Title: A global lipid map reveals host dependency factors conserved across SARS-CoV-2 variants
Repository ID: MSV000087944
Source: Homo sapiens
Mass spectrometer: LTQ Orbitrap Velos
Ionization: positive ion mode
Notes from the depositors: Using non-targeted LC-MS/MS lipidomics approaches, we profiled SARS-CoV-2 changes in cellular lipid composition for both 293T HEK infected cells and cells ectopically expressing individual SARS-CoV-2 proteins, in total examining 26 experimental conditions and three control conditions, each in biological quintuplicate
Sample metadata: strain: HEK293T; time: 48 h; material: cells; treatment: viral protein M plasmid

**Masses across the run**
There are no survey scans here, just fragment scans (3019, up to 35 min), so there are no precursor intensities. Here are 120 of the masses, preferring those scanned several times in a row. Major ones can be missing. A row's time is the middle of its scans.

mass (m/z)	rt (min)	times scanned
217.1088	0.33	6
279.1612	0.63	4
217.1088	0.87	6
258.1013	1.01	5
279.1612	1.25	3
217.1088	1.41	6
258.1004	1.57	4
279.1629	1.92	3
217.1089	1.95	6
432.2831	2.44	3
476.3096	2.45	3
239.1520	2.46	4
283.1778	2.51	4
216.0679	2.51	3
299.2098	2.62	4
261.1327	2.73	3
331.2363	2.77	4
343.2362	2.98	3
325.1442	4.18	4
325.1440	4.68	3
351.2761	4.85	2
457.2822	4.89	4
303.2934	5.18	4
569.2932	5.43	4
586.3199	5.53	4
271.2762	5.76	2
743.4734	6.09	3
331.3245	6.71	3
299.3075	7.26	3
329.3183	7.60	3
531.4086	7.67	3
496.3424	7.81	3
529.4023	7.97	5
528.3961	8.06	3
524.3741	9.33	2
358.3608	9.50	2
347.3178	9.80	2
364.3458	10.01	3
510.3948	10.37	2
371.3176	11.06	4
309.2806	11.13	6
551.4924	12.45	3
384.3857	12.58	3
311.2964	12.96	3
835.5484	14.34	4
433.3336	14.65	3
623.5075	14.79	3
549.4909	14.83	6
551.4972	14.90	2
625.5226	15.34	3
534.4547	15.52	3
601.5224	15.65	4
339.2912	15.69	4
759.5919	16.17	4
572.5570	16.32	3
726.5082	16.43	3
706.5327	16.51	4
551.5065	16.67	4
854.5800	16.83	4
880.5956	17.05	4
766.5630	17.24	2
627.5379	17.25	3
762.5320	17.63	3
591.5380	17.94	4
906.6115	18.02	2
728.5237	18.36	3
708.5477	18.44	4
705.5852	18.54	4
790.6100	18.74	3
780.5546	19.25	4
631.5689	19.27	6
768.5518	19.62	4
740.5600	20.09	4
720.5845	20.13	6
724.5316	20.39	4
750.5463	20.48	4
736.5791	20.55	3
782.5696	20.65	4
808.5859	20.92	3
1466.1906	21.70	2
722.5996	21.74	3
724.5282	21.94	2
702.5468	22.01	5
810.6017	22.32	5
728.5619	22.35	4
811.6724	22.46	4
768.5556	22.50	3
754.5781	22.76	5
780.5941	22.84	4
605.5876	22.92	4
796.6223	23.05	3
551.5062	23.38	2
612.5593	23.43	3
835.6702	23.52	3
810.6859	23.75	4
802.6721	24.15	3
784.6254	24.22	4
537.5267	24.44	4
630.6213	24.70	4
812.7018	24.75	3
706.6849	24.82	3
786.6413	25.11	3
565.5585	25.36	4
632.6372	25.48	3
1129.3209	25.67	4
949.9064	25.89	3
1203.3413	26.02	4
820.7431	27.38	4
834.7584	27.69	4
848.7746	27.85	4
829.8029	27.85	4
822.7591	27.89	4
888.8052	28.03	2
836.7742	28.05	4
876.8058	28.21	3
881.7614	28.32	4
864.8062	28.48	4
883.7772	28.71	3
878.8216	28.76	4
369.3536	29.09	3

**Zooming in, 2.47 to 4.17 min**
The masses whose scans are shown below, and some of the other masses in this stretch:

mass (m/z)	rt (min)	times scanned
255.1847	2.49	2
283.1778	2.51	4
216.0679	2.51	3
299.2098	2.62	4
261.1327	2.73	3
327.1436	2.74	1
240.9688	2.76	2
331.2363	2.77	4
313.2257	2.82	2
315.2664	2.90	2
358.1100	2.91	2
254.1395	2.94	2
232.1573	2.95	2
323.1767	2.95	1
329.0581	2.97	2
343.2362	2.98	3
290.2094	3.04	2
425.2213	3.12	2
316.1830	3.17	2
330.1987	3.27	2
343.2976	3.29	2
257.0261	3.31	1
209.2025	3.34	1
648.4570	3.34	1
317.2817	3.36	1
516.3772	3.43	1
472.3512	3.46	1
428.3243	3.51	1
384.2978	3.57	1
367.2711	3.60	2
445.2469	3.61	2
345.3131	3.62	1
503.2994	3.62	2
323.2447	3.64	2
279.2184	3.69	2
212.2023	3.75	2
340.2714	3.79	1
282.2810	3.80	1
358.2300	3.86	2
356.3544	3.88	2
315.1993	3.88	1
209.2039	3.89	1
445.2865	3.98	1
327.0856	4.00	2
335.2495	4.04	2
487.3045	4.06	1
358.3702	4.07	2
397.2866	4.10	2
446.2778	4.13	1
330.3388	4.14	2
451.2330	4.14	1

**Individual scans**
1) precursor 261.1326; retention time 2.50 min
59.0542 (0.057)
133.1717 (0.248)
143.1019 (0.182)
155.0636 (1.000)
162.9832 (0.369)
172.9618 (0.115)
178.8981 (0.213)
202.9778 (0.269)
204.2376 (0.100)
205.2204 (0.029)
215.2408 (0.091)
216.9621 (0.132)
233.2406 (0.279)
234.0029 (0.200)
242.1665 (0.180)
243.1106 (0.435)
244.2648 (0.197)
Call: Best ion formula, uncertain: C10H22NaO6+. This scan alone may not settle the call. Some main peaks are unassigned, so the spectrum may be mixed.

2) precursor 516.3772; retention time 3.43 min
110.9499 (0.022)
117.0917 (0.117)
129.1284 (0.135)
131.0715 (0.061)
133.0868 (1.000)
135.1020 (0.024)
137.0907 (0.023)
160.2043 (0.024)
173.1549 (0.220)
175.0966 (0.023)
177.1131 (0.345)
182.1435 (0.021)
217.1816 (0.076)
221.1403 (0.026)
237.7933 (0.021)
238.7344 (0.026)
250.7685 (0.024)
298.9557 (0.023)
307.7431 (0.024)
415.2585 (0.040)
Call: Tentatively CCCCCCOCCOCCOCCOCCOCCOCCOCCOCCOCCO (C24H50O10, [M+NH4]+). Estimated probability 0.62.
Ranked candidates for C24H50O10 [M+NH4]+: CCCCCCOCCOCCOCCOCCOCCOCCOCCOCCOCCO (0.62); CCC(C)CCOCCOCCOCCOCCOCCOCCOCCOCCOCCO (in silico) (0.03); none of these (0.35)
Peak formulas, by exact mass: 217.1816: C12H25O3+; 177.1131: C8H17O4+; 173.1549: C10H21O2+; 133.0868: C6H13O3+; 131.0715: C6H11O3+; 129.1284: C8H17O+; 117.0917: C6H13O2+

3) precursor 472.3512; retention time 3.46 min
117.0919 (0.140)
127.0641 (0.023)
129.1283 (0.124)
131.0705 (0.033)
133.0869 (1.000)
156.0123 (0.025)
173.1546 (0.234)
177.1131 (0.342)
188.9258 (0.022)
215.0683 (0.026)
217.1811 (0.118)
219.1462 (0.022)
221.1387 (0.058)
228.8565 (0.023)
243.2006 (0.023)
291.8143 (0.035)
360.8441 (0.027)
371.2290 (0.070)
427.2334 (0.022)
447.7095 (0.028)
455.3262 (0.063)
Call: Tentatively CCCCCCOCCOCCOCCOCCOCCOCCOCCOCCO (C22H46O9, [M+NH4]+). Estimated probability 0.65. Class: Organooxygen compounds.
Ranked candidates for C22H46O9 [M+NH4]+: CCCCCCOCCOCCOCCOCCOCCOCCOCCOCCO (0.65); CCC(C)CCOCCOCCOCCOCCOCCOCCOCCOCCO (0.08); none of these (0.27)
Peak formulas, by exact mass: 371.2290: C16H35O9+; 221.1387: C10H21O5+; 217.1811: C12H25O3+; 177.1131: C8H17O4+; 173.1546: C10H21O2+; 133.0869: C6H13O3+; 129.1283: C8H17O+; 117.0919: C6H13O2+

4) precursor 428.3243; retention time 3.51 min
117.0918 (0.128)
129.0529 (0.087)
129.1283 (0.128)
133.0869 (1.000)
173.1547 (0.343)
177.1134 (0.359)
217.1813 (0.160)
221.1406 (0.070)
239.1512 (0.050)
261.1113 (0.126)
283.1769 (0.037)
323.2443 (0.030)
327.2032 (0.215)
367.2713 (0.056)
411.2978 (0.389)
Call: Tentatively CCCCCCOCCOCCOCCOCCOCCOCCOCCO (C20H42O8, [M+NH4]+). Estimated probability 0.50.
Ranked candidates for C20H42O8 [M+NH4]+: CCCCCCOCCOCCOCCOCCOCCOCCOCCO (0.50); CCC(C)CCOCCOCCOCCOCCOCCOCCOCCO (0.10); CC(C)(C)CCOCCOCCOCCOCCOCCOCCOCCO (0.06); CCCC(C)COCCOCCOCCOCCOCCOCCOCCO (0.03); none of these (0.31)
Peak formulas, by exact mass: 411.2978: C20H43O8+ loss of NH3; 367.2713: C18H39O7+ loss of C2H7NO; 327.2032: C14H31O8+; 239.1512: C10H23O6+; 221.1406: C10H21O5+; 217.1813: C12H25O3+; 177.1134: C8H17O4+; 173.1547: C10H21O2+; 133.0869: C6H13O3+; 129.1283: C8H17O+; 117.0918: C6H13O2+

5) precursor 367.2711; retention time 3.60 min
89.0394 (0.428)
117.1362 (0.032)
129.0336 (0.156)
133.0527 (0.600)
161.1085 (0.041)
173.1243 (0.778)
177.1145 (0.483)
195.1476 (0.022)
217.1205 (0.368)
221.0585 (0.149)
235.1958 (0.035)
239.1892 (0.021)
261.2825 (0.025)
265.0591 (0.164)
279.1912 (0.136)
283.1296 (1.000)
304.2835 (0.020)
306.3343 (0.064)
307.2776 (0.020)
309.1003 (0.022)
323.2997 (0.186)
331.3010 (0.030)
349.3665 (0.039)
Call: Ion formula C18H39O7+; adduct and structure open. This scan alone may not settle the call. Some main peaks are unassigned, so the spectrum may be mixed.

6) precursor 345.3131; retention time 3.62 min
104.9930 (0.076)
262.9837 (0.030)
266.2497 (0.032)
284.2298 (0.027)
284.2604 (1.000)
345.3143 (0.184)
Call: Best ion formula, uncertain: C19H41N2O3+. Estimated probability 0.54.
Ranked candidates for C19H40N2O3 [M+H]+: C[N+](C)([O-])CCCNC(=O)CCCCCCCCCCCCCO (in silico) (0.13); none of these (0.87)
Peak formulas, by exact mass: 345.3143: precursor; 284.2604: C17H34NO2+ loss of C2H7NO

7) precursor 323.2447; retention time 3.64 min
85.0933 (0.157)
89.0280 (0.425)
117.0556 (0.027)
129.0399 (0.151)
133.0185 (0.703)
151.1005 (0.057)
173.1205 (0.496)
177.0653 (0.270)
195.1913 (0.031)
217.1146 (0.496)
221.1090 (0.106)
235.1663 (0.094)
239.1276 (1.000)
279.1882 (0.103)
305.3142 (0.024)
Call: Ion formula C16H35O6+; adduct and structure open. This scan alone may not settle the call. Some main peaks are unassigned, so the spectrum may be mixed.

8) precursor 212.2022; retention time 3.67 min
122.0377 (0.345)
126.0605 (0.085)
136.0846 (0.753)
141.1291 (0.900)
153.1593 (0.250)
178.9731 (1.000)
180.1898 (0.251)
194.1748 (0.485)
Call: Best ion formula, uncertain: C13H26NO+. This scan alone may not settle the call. Some main peaks are unassigned, so the spectrum may be mixed.

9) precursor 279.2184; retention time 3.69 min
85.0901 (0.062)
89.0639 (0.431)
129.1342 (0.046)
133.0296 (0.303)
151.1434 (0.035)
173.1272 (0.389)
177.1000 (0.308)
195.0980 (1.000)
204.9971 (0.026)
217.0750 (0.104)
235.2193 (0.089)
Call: Ion formula C14H31O5+; adduct and structure open. This scan alone may not settle the call. Some main peaks are unassigned, so the spectrum may be mixed.

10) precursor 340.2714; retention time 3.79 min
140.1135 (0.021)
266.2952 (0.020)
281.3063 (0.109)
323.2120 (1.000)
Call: Ion formula C16H38NO6+; adduct and structure open. This scan alone may not settle the call. Some main peaks are unassigned, so the spectrum may be mixed.

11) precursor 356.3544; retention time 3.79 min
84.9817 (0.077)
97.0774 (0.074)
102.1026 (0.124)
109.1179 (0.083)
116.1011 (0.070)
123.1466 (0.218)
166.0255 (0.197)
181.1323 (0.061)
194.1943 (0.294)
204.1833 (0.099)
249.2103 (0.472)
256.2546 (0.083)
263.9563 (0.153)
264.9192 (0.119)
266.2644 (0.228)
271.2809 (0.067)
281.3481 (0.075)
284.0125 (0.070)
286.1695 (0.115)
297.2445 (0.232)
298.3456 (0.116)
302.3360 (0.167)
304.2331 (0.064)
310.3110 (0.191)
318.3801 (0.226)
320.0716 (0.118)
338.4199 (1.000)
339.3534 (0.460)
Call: Best ion formula, uncertain: C22H46NO2+. Some main peaks are unassigned, so the spectrum may be mixed.

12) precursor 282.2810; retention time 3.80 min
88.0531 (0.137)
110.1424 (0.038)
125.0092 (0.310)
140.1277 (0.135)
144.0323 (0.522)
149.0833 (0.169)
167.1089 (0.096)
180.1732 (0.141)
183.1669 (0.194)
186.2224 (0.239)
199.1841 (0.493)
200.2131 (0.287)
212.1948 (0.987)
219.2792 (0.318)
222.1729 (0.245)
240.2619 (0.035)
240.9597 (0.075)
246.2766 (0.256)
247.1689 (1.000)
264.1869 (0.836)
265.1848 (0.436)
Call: Best ion formula, uncertain: C18H36NO+. This scan alone may not settle the call. Some main peaks are unassigned, so the spectrum may be mixed.

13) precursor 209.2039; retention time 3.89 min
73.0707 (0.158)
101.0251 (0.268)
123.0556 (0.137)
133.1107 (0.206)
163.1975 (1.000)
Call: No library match. Formula: undetermined. Precursor loses CH2O2 to 163.1975.

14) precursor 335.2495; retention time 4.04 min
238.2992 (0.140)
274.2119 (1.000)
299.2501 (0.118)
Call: Best ion formula, uncertain: C23H31N2+. Some main peaks are unassigned, so the spectrum may be mixed.

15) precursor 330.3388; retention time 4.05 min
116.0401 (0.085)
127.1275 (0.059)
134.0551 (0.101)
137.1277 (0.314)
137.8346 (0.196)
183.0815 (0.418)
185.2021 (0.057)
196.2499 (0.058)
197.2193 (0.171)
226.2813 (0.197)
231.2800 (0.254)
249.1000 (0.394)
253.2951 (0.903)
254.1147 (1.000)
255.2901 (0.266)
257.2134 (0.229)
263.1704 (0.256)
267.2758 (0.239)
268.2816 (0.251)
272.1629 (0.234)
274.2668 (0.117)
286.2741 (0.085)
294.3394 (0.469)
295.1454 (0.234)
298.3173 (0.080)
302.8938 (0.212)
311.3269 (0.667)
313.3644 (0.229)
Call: Best ion formula, uncertain: C20H44NO2+. Some main peaks are unassigned, so the spectrum may be mixed.

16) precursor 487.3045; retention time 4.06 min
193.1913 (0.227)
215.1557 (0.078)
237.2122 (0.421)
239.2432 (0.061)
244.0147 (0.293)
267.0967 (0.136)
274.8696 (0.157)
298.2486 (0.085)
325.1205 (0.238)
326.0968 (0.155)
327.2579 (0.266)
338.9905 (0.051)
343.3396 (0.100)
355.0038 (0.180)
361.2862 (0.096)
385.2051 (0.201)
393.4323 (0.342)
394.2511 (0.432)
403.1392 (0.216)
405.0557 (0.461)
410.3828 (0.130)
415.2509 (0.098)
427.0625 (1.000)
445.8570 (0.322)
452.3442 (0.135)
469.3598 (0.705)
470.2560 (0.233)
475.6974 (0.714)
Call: Best ion formula, uncertain: C24H43N2O8+. This ion alone may not settle the call. Some main peaks are unassigned, so the spectrum may be mixed.

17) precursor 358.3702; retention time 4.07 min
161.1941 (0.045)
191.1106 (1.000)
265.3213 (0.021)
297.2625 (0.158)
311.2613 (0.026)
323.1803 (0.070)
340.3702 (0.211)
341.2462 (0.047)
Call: Best ion formula, uncertain: C22H48NO2+. Some main peaks are unassigned, so the spectrum may be mixed.

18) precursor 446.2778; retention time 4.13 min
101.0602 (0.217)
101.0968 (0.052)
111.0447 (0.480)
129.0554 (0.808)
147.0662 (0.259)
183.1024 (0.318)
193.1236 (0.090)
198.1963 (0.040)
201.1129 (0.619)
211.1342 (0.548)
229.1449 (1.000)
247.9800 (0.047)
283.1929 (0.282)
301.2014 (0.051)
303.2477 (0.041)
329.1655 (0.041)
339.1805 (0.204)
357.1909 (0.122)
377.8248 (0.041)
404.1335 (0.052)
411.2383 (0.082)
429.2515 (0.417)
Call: C22H40NO8+; most likely C22H36O8 as [M+NH4]+. No structure assigned. Estimated probability 0.89.
Ranked candidates for C22H36O8 [M+NH4]+: O=C1CCCCC(=O)OCCCCOC(=O)CCCCC(=O)OCCCCCCO1 (in silico) (0.09); CC1(C)COC(=O)CCCCC(=O)OCC(C)(C)COC(=O)CCCCC(=O)OC1 (0.04); O=C1CCCCCCC(=O)OCCCCOC(=O)CCCCC(=O)OCCCCO1 (in silico) (0.03); none of these (0.84)
Peak formulas, by exact mass: 429.2515: C22H37O8+ loss of NH3; 283.1929: C16H27O4+; 229.1449: C12H21O4+; 211.1342: C12H19O3+; 201.1129: C10H17O4+; 193.1236: C12H17O2+; 183.1024: C10H15O3+; 147.0662: C6H11O4+; 129.0554: C6H9O3+; 111.0447: C6H7O2+; 101.0968: C6H13O+; 101.0602: C5H9O2+

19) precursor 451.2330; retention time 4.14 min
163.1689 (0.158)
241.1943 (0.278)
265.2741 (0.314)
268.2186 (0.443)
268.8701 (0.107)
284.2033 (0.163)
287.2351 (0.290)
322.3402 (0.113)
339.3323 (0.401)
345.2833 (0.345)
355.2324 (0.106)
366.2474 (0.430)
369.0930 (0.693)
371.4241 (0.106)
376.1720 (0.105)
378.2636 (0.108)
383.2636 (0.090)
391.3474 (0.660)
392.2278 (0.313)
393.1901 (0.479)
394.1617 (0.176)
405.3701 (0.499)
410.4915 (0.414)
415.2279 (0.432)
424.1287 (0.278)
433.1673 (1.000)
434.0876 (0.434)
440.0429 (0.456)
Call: Comes out with scan 18, and the two masses fit one molecule, C22H36O8, as [M+NH4]+ there and [M+Na]+ here. So this ion is probably C22H36NaO8+.

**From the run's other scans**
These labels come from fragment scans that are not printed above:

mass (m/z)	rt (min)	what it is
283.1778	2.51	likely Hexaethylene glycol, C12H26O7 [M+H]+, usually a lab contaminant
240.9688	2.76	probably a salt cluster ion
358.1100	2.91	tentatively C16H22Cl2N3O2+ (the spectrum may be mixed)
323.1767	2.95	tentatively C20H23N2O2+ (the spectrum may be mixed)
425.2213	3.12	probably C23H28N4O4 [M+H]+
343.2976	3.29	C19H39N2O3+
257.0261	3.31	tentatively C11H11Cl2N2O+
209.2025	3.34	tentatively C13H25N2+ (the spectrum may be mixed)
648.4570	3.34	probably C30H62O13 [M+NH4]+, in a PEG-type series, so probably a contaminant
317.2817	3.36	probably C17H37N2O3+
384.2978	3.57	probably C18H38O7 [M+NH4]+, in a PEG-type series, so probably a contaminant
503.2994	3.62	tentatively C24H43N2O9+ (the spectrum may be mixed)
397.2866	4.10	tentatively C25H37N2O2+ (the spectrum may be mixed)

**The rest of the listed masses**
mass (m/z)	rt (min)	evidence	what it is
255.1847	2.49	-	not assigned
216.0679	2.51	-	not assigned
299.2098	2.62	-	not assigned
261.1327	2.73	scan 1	tentatively C10H22NaO6+ (the spectrum may be mixed)
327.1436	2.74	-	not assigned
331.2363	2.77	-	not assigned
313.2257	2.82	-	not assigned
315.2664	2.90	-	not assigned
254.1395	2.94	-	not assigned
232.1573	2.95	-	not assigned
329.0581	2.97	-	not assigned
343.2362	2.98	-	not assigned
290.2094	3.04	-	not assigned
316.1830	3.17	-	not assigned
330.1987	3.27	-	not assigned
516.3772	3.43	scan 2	tentatively CCCCCCOCCOCCOCCOCCOCCOCCOCCOCCOCCO, C24H50O10 [M+NH4]+, usually a lab contaminant
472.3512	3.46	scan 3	tentatively CCCCCCOCCOCCOCCOCCOCCOCCOCCOCCO, C22H46O9 [M+NH4]+, usually a lab contaminant
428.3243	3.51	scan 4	tentatively CCCCCCOCCOCCOCCOCCOCCOCCOCCO, C20H42O8 [M+NH4]+, usually a lab contaminant
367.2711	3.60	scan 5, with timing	probably [M+H]+ of the molecule that gives 384.2978 (C18H38O7), in a PEG-type series, so probably a contaminant
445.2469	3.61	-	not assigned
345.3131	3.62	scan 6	tentatively C19H41N2O3+
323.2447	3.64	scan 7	probably C16H35O6+ (the spectrum may be mixed)
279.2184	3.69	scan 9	probably C14H31O5+ (the spectrum may be mixed)
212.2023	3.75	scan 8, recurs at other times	tentatively C13H26NO+ (the spectrum may be mixed) (perhaps background, or a peak's tail)
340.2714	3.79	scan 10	probably C16H38NO6+ (the spectrum may be mixed), in a PEG-type series, so probably a contaminant
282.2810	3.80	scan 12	tentatively C18H36NO+ (the spectrum may be mixed)
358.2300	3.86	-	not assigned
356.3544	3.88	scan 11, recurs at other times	tentatively C22H46NO2+ (the spectrum may be mixed) (perhaps background, or a peak's tail)
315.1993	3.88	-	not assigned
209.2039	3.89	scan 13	not assigned
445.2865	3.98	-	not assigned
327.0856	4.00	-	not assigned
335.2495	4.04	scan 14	tentatively C23H31N2+ (the spectrum may be mixed)
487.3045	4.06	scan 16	tentatively C24H43N2O8+ (the spectrum may be mixed)
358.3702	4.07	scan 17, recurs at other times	tentatively C22H48NO2+ (the spectrum may be mixed) (perhaps background, or a peak's tail)
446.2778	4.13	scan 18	probably C22H36O8 [M+NH4]+
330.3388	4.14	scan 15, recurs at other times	tentatively C20H44NO2+ (the spectrum may be mixed) (perhaps background, or a peak's tail)
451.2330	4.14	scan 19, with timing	probably [M+Na]+ of the molecule that gives 446.2778 (C22H36O8)

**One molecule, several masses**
- At 3.57 min, 2 masses probably come from one molecule, C18H38O7, in a PEG-type series, so probably a contaminant: 384.2978 [M+NH4]+ and 367.2711 [M+H]+.
- At 4.13 min, 2 masses probably come from one molecule, C22H36O8: 446.2778 [M+NH4]+ and 451.2330 [M+Na]+.